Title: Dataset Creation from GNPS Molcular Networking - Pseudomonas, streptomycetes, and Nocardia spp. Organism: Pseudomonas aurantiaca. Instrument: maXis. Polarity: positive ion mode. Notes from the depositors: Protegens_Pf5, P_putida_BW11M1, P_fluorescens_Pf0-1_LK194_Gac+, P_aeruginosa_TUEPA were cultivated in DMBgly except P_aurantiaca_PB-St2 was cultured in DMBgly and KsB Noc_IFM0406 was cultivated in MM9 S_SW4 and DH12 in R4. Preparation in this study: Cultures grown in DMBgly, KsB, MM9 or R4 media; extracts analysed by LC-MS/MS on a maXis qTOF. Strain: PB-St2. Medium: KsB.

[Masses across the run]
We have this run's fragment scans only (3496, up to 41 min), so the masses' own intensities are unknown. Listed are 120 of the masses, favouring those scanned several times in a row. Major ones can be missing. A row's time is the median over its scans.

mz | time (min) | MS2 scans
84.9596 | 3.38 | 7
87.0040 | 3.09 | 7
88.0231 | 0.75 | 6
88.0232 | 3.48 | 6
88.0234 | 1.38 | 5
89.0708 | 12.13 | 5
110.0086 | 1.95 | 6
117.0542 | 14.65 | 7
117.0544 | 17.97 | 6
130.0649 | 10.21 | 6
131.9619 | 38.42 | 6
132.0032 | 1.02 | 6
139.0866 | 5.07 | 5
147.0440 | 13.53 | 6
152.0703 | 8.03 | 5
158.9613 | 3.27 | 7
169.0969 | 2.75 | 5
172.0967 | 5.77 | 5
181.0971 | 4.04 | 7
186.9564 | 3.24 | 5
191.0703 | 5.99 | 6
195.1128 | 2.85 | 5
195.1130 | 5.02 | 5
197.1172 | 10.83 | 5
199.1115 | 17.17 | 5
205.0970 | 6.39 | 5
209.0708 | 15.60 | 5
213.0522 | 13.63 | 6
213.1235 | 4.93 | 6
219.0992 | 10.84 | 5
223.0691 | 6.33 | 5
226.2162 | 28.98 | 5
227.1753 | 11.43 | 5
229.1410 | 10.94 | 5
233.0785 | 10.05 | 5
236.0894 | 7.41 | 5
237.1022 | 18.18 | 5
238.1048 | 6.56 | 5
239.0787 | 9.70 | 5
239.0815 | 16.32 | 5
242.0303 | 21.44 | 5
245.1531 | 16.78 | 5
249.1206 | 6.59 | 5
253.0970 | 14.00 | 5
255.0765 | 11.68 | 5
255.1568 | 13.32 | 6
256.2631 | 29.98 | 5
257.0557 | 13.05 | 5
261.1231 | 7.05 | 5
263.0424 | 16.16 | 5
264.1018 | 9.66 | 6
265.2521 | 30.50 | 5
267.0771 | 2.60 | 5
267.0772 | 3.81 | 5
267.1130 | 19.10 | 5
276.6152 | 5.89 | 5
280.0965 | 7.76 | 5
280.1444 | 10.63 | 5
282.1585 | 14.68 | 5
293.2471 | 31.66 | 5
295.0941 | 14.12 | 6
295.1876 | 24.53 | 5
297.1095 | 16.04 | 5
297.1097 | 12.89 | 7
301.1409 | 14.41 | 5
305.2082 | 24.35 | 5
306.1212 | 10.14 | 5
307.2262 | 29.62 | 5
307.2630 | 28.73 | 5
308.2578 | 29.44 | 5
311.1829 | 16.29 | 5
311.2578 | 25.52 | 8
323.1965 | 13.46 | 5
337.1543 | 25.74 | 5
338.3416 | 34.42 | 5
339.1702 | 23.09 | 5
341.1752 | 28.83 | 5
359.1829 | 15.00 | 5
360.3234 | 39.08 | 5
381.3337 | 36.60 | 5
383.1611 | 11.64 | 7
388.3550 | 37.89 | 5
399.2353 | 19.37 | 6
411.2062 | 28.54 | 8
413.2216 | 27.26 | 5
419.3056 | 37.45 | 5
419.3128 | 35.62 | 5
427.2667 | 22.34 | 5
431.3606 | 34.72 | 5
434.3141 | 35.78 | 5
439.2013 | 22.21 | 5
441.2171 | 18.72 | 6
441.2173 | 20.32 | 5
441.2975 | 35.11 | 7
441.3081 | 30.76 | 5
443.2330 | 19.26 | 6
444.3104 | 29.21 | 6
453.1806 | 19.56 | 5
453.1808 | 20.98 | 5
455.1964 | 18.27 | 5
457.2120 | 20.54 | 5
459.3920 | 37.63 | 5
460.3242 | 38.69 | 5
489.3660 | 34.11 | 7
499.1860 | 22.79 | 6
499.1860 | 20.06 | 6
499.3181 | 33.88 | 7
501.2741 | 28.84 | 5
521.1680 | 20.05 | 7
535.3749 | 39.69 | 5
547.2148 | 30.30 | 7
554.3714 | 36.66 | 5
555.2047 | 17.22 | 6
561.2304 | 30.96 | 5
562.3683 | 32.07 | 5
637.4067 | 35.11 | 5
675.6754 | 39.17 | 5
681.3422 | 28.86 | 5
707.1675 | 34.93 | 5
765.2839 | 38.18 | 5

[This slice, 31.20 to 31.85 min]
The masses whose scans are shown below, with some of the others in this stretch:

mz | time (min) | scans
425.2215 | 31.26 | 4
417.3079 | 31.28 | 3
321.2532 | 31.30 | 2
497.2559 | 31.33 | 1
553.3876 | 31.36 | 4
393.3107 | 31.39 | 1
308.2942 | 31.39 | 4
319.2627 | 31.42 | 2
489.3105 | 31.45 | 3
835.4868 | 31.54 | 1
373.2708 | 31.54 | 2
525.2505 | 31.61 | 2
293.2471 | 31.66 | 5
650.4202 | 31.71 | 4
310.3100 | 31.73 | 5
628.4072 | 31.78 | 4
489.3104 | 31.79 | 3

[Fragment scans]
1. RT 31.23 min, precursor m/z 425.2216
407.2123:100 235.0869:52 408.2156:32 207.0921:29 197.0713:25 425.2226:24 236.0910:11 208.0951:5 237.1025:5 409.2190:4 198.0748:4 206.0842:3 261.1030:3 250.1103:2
C28H29N2O2+; most likely C28H28N2O2 as [M+H]+. No structure assigned. Confidence 0.81.
Peaks:
- 197.0713 = C12H9N2O+
- 207.0921 = C14H11N2+
- 235.0869 = C15H11N2O+
- 237.1025 = C15H13N2O+
- 407.2123 = C28H27N2O+ loss of H2O
- 425.2226 = C28H29N2O2+ precursor

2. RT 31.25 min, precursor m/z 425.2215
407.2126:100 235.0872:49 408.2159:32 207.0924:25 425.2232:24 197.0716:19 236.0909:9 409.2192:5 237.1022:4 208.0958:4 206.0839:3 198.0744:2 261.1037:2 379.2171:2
C28H29N2O2+; most likely C28H28N2O2 as [M+H]+. No structure assigned. Confidence 0.81.
Peaks:
- 197.0716 = C12H9N2O+
- 207.0924 = C14H11N2+
- 235.0872 = C15H11N2O+
- 237.1022 = C15H13N2O+
- 407.2126 = C28H27N2O+ loss of H2O
- 425.2232 = C28H29N2O2+ precursor

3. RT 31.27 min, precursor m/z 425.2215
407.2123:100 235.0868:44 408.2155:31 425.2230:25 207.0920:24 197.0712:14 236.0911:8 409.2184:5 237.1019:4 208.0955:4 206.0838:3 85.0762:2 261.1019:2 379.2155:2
C28H29N2O2+; most likely C28H28N2O2 as [M+H]+. No structure assigned. Confidence 0.81.
Peaks:
- 197.0712 = C12H9N2O+
- 207.0920 = C14H11N2+
- 235.0868 = C15H11N2O+
- 237.1019 = C15H13N2O+
- 407.2123 = C28H27N2O+ loss of H2O
- 425.2230 = C28H29N2O2+ precursor

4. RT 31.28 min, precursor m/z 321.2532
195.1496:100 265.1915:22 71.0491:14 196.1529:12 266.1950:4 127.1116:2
C19H33N2O2+; most likely C19H32N2O2 as [M+H]+. No structure assigned. Confidence 0.86.
Peaks:
- 71.0491 = C4H7O+
- 195.1496 = C11H19N2O+
- 265.1915 = C15H25N2O2+ loss of C4H8

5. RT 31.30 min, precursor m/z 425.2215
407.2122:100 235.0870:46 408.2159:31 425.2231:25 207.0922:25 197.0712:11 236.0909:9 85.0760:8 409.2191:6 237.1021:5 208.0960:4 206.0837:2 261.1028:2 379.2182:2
C28H29N2O2+; most likely C28H28N2O2 as [M+H]+. No structure assigned. Confidence 0.81.
Peaks:
- 85.0760 = C4H9N2+
- 197.0712 = C12H9N2O+
- 207.0922 = C14H11N2+
- 235.0870 = C15H11N2O+
- 237.1021 = C15H13N2O+
- 407.2122 = C28H27N2O+ loss of H2O
- 425.2231 = C28H29N2O2+ precursor

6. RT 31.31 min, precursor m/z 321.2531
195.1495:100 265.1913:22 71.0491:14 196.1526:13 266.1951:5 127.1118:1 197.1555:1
C19H33N2O2+; most likely C19H32N2O2 as [M+H]+. No structure assigned. Confidence 0.86.
Peaks:
- 71.0491 = C4H7O+
- 195.1495 = C11H19N2O+
- 265.1913 = C15H25N2O2+ loss of C4H8

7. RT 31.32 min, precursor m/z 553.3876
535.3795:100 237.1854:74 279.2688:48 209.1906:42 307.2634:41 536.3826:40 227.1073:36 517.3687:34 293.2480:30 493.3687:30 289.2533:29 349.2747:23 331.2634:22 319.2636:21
The ion is C35H53O5+. Confidence 0.98.
Peaks:
- 209.1906 = C14H25O+
- 227.1073 = C15H15O2+
- 237.1854 = C15H25O2+
- 279.2688 = C19H35O+
- 289.2533 = C20H33O+
- 293.2480 = C19H33O2+
- 307.2634 = C20H35O2+
- 319.2636 = C21H35O2+
- 331.2634 = C22H35O2+
- 349.2747 = C22H37O3+
- 493.3687 = C33H49O3+ loss of C2H4O2
- 517.3687 = C35H49O3+ loss of 2 H2O
- 535.3795 = C35H51O4+ loss of H2O

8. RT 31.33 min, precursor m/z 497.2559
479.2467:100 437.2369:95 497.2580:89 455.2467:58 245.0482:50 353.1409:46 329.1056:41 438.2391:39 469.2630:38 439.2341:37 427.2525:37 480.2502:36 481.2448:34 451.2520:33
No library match. Tentative formulas, best first: C29H38ClN2O3+, score 0.13. Neutral losses: H2O to 479.2467, CO to 469.2630, C2H2O to 455.2467, C2H4O2 to 437.2369.

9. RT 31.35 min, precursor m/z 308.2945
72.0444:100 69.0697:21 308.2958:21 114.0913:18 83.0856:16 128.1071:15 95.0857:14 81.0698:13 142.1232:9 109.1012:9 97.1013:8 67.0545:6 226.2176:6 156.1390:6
A weak lead: FA 18:2 amide of dimethylamine, C20H37NO, [M+H]+. Confidence 0.60.
Peaks:
- 67.0545 = C5H7+
- 69.0697 = C5H9+
- 72.0444 = C3H6NO+
- 81.0698 = C6H9+
- 83.0856 = C6H11+
- 95.0857 = C7H11+
- 97.1013 = C7H13+
- 109.1012 = C8H13+
- 114.0913 = C6H12NO+
- 128.1071 = C7H14NO+
- 142.1232 = C8H16NO+
- 156.1390 = C9H18NO+
- 226.2176 = C14H28NO+ loss of C6H10
- 308.2958 = C20H38NO+ precursor

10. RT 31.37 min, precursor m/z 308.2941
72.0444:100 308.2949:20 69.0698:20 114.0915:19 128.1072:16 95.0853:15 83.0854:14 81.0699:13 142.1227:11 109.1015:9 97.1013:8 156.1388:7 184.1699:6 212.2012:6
A weak lead: FA 18:2 amide of dimethylamine, C20H37NO, [M+H]+. Confidence 0.60.
Peaks:
- 69.0698 = C5H9+
- 72.0444 = C3H6NO+
- 81.0699 = C6H9+
- 83.0854 = C6H11+
- 95.0853 = C7H11+
- 97.1013 = C7H13+
- 109.1015 = C8H13+
- 114.0915 = C6H12NO+
- 128.1072 = C7H14NO+
- 142.1227 = C8H16NO+
- 156.1388 = C9H18NO+
- 184.1699 = C11H22NO+
- 212.2012 = C13H26NO+ loss of C7H12
- 308.2949 = C20H38NO+ precursor

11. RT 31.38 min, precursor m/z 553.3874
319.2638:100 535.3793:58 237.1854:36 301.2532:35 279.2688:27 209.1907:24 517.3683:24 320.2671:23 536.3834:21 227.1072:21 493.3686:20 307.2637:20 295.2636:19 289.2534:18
Tentative composition C35H53O5+. Confidence 0.63.
Peaks:
- 209.1907 = C14H25O+
- 227.1072 = C15H15O2+
- 237.1854 = C15H25O2+
- 279.2688 = C19H35O+
- 289.2534 = C20H33O+
- 295.2636 = C19H35O2+
- 301.2532 = C21H33O+
- 307.2637 = C20H35O2+
- 319.2638 = C21H35O2+
- 493.3686 = C33H49O3+ loss of C2H4O2
- 517.3683 = C35H49O3+ loss of 2 H2O
- 535.3793 = C35H51O4+ loss of H2O

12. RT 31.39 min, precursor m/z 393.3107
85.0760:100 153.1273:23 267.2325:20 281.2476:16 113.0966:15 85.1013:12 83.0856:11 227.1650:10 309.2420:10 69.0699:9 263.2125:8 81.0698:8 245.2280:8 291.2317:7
Tentative composition C23H41N2O3+. Confidence 0.67.
Peaks:
- 69.0699 = C5H9+
- 81.0698 = C6H9+
- 83.0856 = C6H11+
- 85.0760 = C4H9N2+
- 85.1013 = C6H13+
- 113.0966 = C7H13O+
- 153.1273 = C10H17O+
- 227.1650 = C13H23O3+
- 263.2125 = C16H27N2O+
- 267.2325 = C17H31O2+
- 281.2476 = C18H33O2+
- 291.2317 = C19H31O2+
- 309.2420 = C19H33O3+ loss of C4H8N2

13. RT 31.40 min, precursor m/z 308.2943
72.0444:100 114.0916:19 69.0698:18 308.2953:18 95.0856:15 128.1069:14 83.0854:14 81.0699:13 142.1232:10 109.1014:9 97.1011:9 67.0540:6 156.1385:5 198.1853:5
A weak lead: FA 18:2 amide of dimethylamine, C20H37NO, [M+H]+. Confidence 0.60.
Peaks:
- 67.0540 = C5H7+
- 69.0698 = C5H9+
- 72.0444 = C3H6NO+
- 81.0699 = C6H9+
- 83.0854 = C6H11+
- 95.0856 = C7H11+
- 97.1011 = C7H13+
- 109.1014 = C8H13+
- 114.0916 = C6H12NO+
- 128.1069 = C7H14NO+
- 142.1232 = C8H16NO+
- 156.1385 = C9H18NO+
- 198.1853 = C12H24NO+
- 308.2953 = C20H38NO+ precursor

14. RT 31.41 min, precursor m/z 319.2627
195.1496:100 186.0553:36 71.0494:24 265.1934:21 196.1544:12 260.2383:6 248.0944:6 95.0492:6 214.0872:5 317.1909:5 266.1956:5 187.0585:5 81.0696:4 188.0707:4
Tentative composition C21H35O2+. The call may need more than this one scan. Some main peaks are unassigned, so the spectrum may be mixed.

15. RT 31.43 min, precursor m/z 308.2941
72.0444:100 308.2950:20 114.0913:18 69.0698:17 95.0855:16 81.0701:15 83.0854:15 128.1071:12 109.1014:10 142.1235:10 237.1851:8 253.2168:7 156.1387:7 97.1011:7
A weak lead: FA 18:2 amide of dimethylamine, C20H37NO, [M+H]+. Confidence 0.59.
Peaks:
- 69.0698 = C5H9+
- 72.0444 = C3H6NO+
- 81.0701 = C6H9+
- 83.0854 = C6H11+
- 95.0855 = C7H11+
- 97.1011 = C7H13+
- 109.1014 = C8H13+
- 114.0913 = C6H12NO+
- 128.1071 = C7H14NO+
- 142.1235 = C8H16NO+
- 156.1387 = C9H18NO+
- 308.2950 = C20H38NO+ precursor

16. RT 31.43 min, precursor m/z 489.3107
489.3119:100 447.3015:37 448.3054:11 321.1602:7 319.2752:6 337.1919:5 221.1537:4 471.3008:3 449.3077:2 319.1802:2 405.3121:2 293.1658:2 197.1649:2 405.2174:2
Tentative composition C31H41N2O3+. Confidence 0.51.
Peaks:
- 197.1649 = C11H21N2O+
- 221.1537 = C14H21O2+
- 293.1658 = C19H21N2O+
- 319.1802 = C21H23N2O+
- 319.2752 = C20H35N2O+
- 321.1602 = C20H21N2O2+
- 337.1919 = C21H25N2O2+
- 405.2174 = C25H29N2O3+ loss of C6H12
- 447.3015 = C29H39N2O2+ loss of C2H2O
- 471.3008 = C31H39N2O2+ loss of H2O
- 489.3119 = C31H41N2O3+ precursor

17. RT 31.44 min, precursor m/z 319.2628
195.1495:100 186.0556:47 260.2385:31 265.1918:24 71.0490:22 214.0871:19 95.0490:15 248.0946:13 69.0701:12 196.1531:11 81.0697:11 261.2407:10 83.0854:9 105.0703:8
Tentative composition C21H35O2+. The call may need more than this one scan. Some main peaks are unassigned, so the spectrum may be mixed.

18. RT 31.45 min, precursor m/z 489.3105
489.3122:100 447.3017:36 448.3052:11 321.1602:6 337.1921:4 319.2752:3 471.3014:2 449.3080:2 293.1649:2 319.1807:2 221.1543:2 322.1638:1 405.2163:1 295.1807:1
Tentative composition C31H41N2O3+. Confidence 0.51.
Peaks:
- 221.1543 = C14H21O2+
- 293.1649 = C19H21N2O+
- 319.1807 = C21H23N2O+
- 319.2752 = C20H35N2O+
- 321.1602 = C20H21N2O2+
- 337.1921 = C21H25N2O2+
- 447.3017 = C29H39N2O2+ loss of C2H2O
- 471.3014 = C31H39N2O2+ loss of H2O
- 489.3122 = C31H41N2O3+ precursor

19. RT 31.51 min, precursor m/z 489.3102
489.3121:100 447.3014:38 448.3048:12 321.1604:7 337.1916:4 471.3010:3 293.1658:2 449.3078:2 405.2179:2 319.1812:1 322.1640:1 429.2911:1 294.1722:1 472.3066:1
Tentative composition C31H41N2O3+. Confidence 0.51.
Peaks:
- 293.1658 = C19H21N2O+
- 321.1604 = C20H21N2O2+
- 337.1916 = C21H25N2O2+
- 405.2179 = C25H29N2O3+ loss of C6H12
- 447.3014 = C29H39N2O2+ loss of C2H2O
- 471.3010 = C31H39N2O2+ loss of H2O
- 489.3121 = C31H41N2O3+ precursor

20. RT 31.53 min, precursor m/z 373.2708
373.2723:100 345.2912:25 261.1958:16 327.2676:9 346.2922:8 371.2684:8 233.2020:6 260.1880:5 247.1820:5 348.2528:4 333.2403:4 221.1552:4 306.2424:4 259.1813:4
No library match. No confident formula. Neutral losses: CH2O2 to 327.2676.

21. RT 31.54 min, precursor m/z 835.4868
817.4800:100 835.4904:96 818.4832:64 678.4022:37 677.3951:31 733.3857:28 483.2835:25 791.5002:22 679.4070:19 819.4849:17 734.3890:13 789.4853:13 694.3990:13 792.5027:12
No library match. No confident formula. Neutral losses: H2O to 817.4800, CO2 to 791.5002, CH2O2 to 789.4853.

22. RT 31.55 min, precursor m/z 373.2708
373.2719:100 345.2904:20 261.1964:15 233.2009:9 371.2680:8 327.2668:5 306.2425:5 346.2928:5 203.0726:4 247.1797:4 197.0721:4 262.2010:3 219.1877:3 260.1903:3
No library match. No confident formula. Neutral losses: CH2O2 to 327.2668.

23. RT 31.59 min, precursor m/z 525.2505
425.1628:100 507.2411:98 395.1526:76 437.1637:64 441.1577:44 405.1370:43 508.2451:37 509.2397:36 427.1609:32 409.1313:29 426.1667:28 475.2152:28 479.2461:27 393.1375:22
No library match. No confident formula. Neutral losses: H2O to 507.2411, CH2O2 to 479.2461.

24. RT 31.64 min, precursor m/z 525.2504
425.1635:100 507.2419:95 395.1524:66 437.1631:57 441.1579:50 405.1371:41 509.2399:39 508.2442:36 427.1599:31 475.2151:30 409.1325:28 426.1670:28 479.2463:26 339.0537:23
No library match. No confident formula. Neutral losses: H2O to 507.2419, CH2O2 to 479.2463.

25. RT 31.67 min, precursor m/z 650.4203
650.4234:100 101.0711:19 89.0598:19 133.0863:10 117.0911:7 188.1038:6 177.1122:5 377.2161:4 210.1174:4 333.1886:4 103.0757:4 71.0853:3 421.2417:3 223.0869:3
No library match. No confident formula. Fragments with one fitting formula: 133.0863 C6H13O3+, 117.0911 C6H13O2+, 103.0757 C5H11O2+, 101.0711 C4H9N2O+, 89.0598 C4H9O2+, 71.0853 C5H11+. Commonly read as 133.0863 (polyethylene glycol unit), 89.0598 (polyethylene glycol unit), though other structures fit.

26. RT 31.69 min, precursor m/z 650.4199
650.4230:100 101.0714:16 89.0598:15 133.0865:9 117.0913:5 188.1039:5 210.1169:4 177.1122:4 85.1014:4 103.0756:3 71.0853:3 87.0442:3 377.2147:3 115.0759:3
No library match. No confident formula. Fragments with one fitting formula: 133.0865 C6H13O3+, 117.0913 C6H13O2+, 115.0759 C6H11O2+, 103.0756 C5H11O2+, 101.0714 C4H9N2O+, 89.0598 C4H9O2+, 87.0442 C4H7O2+, 85.1014 C6H13+, 71.0853 C5H11+. Commonly read as 133.0865 (polyethylene glycol unit), 89.0598 (polyethylene glycol unit), though other structures fit.

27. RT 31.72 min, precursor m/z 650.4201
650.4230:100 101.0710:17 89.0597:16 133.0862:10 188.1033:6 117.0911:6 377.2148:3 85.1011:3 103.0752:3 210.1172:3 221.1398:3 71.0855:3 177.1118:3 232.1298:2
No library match. No confident formula. Fragments with one fitting formula: 133.0862 C6H13O3+, 117.0911 C6H13O2+, 101.0710 C4H9N2O+, 89.0597 C4H9O2+, 85.1011 C6H13+, 71.0855 C5H11+. Commonly read as 133.0862 (polyethylene glycol unit), 89.0597 (polyethylene glycol unit), though other structures fit.

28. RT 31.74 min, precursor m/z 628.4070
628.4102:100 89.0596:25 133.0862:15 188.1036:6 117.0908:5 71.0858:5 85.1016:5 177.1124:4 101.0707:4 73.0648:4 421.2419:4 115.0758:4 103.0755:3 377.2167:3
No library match. No confident formula. Fragments with one fitting formula: 133.0862 C6H13O3+, 115.0758 C6H11O2+, 103.0755 C5H11O2+, 101.0707 C4H9N2O+, 89.0596 C4H9O2+, 85.1016 C6H13+, 73.0648 C4H9O+, 71.0858 C5H11+. Commonly read as 133.0862 (polyethylene glycol unit), 89.0596 (polyethylene glycol unit), though other structures fit.

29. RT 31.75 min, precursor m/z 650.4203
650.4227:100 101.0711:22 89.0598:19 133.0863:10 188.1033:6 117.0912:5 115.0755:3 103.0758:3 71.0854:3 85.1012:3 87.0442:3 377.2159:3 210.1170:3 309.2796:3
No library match. No confident formula. Fragments with one fitting formula: 133.0863 C6H13O3+, 117.0912 C6H13O2+, 115.0755 C6H11O2+, 103.0758 C5H11O2+, 101.0711 C4H9N2O+, 89.0598 C4H9O2+, 87.0442 C4H7O2+, 85.1012 C6H13+, 71.0854 C5H11+. Commonly read as 133.0863 (polyethylene glycol unit), 89.0598 (polyethylene glycol unit), though other structures fit.

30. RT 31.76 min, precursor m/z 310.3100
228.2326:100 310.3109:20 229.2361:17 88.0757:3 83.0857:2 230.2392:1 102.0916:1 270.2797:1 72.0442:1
C20H40NO+; most likely C20H39NO as [M+H]+. No structure assigned. Confidence 0.92.
Peaks:
- 228.2326 = C14H30NO+ loss of C6H10
- 310.3109 = C20H40NO+ precursor
Possible structures for C20H39NO [M+H]+ (probability):
- N-cyclohexyltetradecanamide, CCCCCCCCCCCCCC(=O)NC1CCCCC1 0.46
- other 0.54

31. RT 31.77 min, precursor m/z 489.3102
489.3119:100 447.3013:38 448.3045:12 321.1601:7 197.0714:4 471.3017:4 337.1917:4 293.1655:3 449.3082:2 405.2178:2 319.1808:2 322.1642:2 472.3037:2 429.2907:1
Tentative composition C31H41N2O3+. Confidence 0.51.
Peaks:
- 197.0714 = C12H9N2O+
- 293.1655 = C19H21N2O+
- 319.1808 = C21H23N2O+
- 321.1601 = C20H21N2O2+
- 337.1917 = C21H25N2O2+
- 405.2178 = C25H29N2O3+ loss of C6H12
- 447.3013 = C29H39N2O2+ loss of C2H2O
- 471.3017 = C31H39N2O2+ loss of H2O
- 489.3119 = C31H41N2O3+ precursor

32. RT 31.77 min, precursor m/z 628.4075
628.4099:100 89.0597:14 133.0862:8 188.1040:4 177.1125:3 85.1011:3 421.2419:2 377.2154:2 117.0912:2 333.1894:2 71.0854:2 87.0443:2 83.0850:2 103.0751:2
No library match. No confident formula. Fragments with one fitting formula: 133.0862 C6H13O3+, 117.0912 C6H13O2+, 89.0597 C4H9O2+, 87.0443 C4H7O2+, 85.1011 C6H13+, 71.0854 C5H11+. Commonly read as 133.0862 (polyethylene glycol unit), 89.0597 (polyethylene glycol unit), though other structures fit.

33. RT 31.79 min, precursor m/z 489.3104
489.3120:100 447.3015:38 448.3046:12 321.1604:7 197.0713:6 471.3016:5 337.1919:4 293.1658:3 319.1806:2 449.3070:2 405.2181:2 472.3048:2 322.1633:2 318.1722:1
Tentative composition C31H41N2O3+. Confidence 0.51.
Peaks:
- 197.0713 = C12H9N2O+
- 293.1658 = C19H21N2O+
- 319.1806 = C21H23N2O+
- 321.1604 = C20H21N2O2+
- 337.1919 = C21H25N2O2+
- 405.2181 = C25H29N2O3+ loss of C6H12
- 447.3015 = C29H39N2O2+ loss of C2H2O
- 471.3016 = C31H39N2O2+ loss of H2O
- 489.3120 = C31H41N2O3+ precursor

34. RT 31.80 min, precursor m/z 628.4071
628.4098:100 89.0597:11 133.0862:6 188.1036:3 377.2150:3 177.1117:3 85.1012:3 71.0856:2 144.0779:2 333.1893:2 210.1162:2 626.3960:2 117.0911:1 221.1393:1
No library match. No confident formula. Fragments with one fitting formula: 133.0862 C6H13O3+, 117.0911 C6H13O2+, 89.0597 C4H9O2+, 85.1012 C6H13+, 71.0856 C5H11+. Commonly read as 133.0862 (polyethylene glycol unit), 89.0597 (polyethylene glycol unit), though other structures fit.

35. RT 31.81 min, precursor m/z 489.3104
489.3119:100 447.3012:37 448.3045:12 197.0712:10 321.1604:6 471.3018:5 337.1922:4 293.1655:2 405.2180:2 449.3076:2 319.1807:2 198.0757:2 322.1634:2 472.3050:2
Tentative composition C31H41N2O3+. Confidence 0.51.
Peaks:
- 197.0712 = C12H9N2O+
- 293.1655 = C19H21N2O+
- 319.1807 = C21H23N2O+
- 321.1604 = C20H21N2O2+
- 337.1922 = C21H25N2O2+
- 405.2180 = C25H29N2O3+ loss of C6H12
- 447.3012 = C29H39N2O2+ loss of C2H2O
- 471.3018 = C31H39N2O2+ loss of H2O
- 489.3119 = C31H41N2O3+ precursor

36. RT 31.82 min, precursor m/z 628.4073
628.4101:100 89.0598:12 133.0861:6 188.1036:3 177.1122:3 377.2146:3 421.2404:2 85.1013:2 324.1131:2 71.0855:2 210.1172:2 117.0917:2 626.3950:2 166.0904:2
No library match. No confident formula. Fragments with one fitting formula: 133.0861 C6H13O3+, 117.0917 C6H13O2+, 89.0598 C4H9O2+, 85.1013 C6H13+, 71.0855 C5H11+. Commonly read as 133.0861 (polyethylene glycol unit), 89.0598 (polyethylene glycol unit), though other structures fit.

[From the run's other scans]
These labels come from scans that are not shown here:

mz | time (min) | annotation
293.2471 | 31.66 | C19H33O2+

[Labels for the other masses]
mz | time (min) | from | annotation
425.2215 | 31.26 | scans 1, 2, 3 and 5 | probably C28H28N2O2 [M+H]+
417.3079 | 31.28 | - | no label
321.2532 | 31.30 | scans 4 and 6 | probably C19H32N2O2 [M+H]+
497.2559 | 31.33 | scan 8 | no label
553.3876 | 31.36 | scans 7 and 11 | C35H53O5+
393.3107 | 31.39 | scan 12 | tentatively C23H41N2O3+
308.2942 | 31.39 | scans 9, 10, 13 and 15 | tentatively FA 18:2 amide of dimethylamine, C20H37NO [M+H]+
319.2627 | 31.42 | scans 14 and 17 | tentatively C21H35O2+ (the spectrum may be mixed)
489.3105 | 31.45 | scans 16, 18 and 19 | tentatively C31H41N2O3+
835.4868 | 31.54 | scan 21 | no label
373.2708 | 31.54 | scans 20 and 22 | no label
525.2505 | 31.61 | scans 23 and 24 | no label
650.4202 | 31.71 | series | probably a PEG-type polymer or detergent, one of a series with steps of C2H4O
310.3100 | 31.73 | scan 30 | probably C20H39NO [M+H]+
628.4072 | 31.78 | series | probably a PEG-type polymer or detergent, one of a series with steps of C2H4O
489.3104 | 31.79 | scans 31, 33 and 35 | tentatively C31H41N2O3+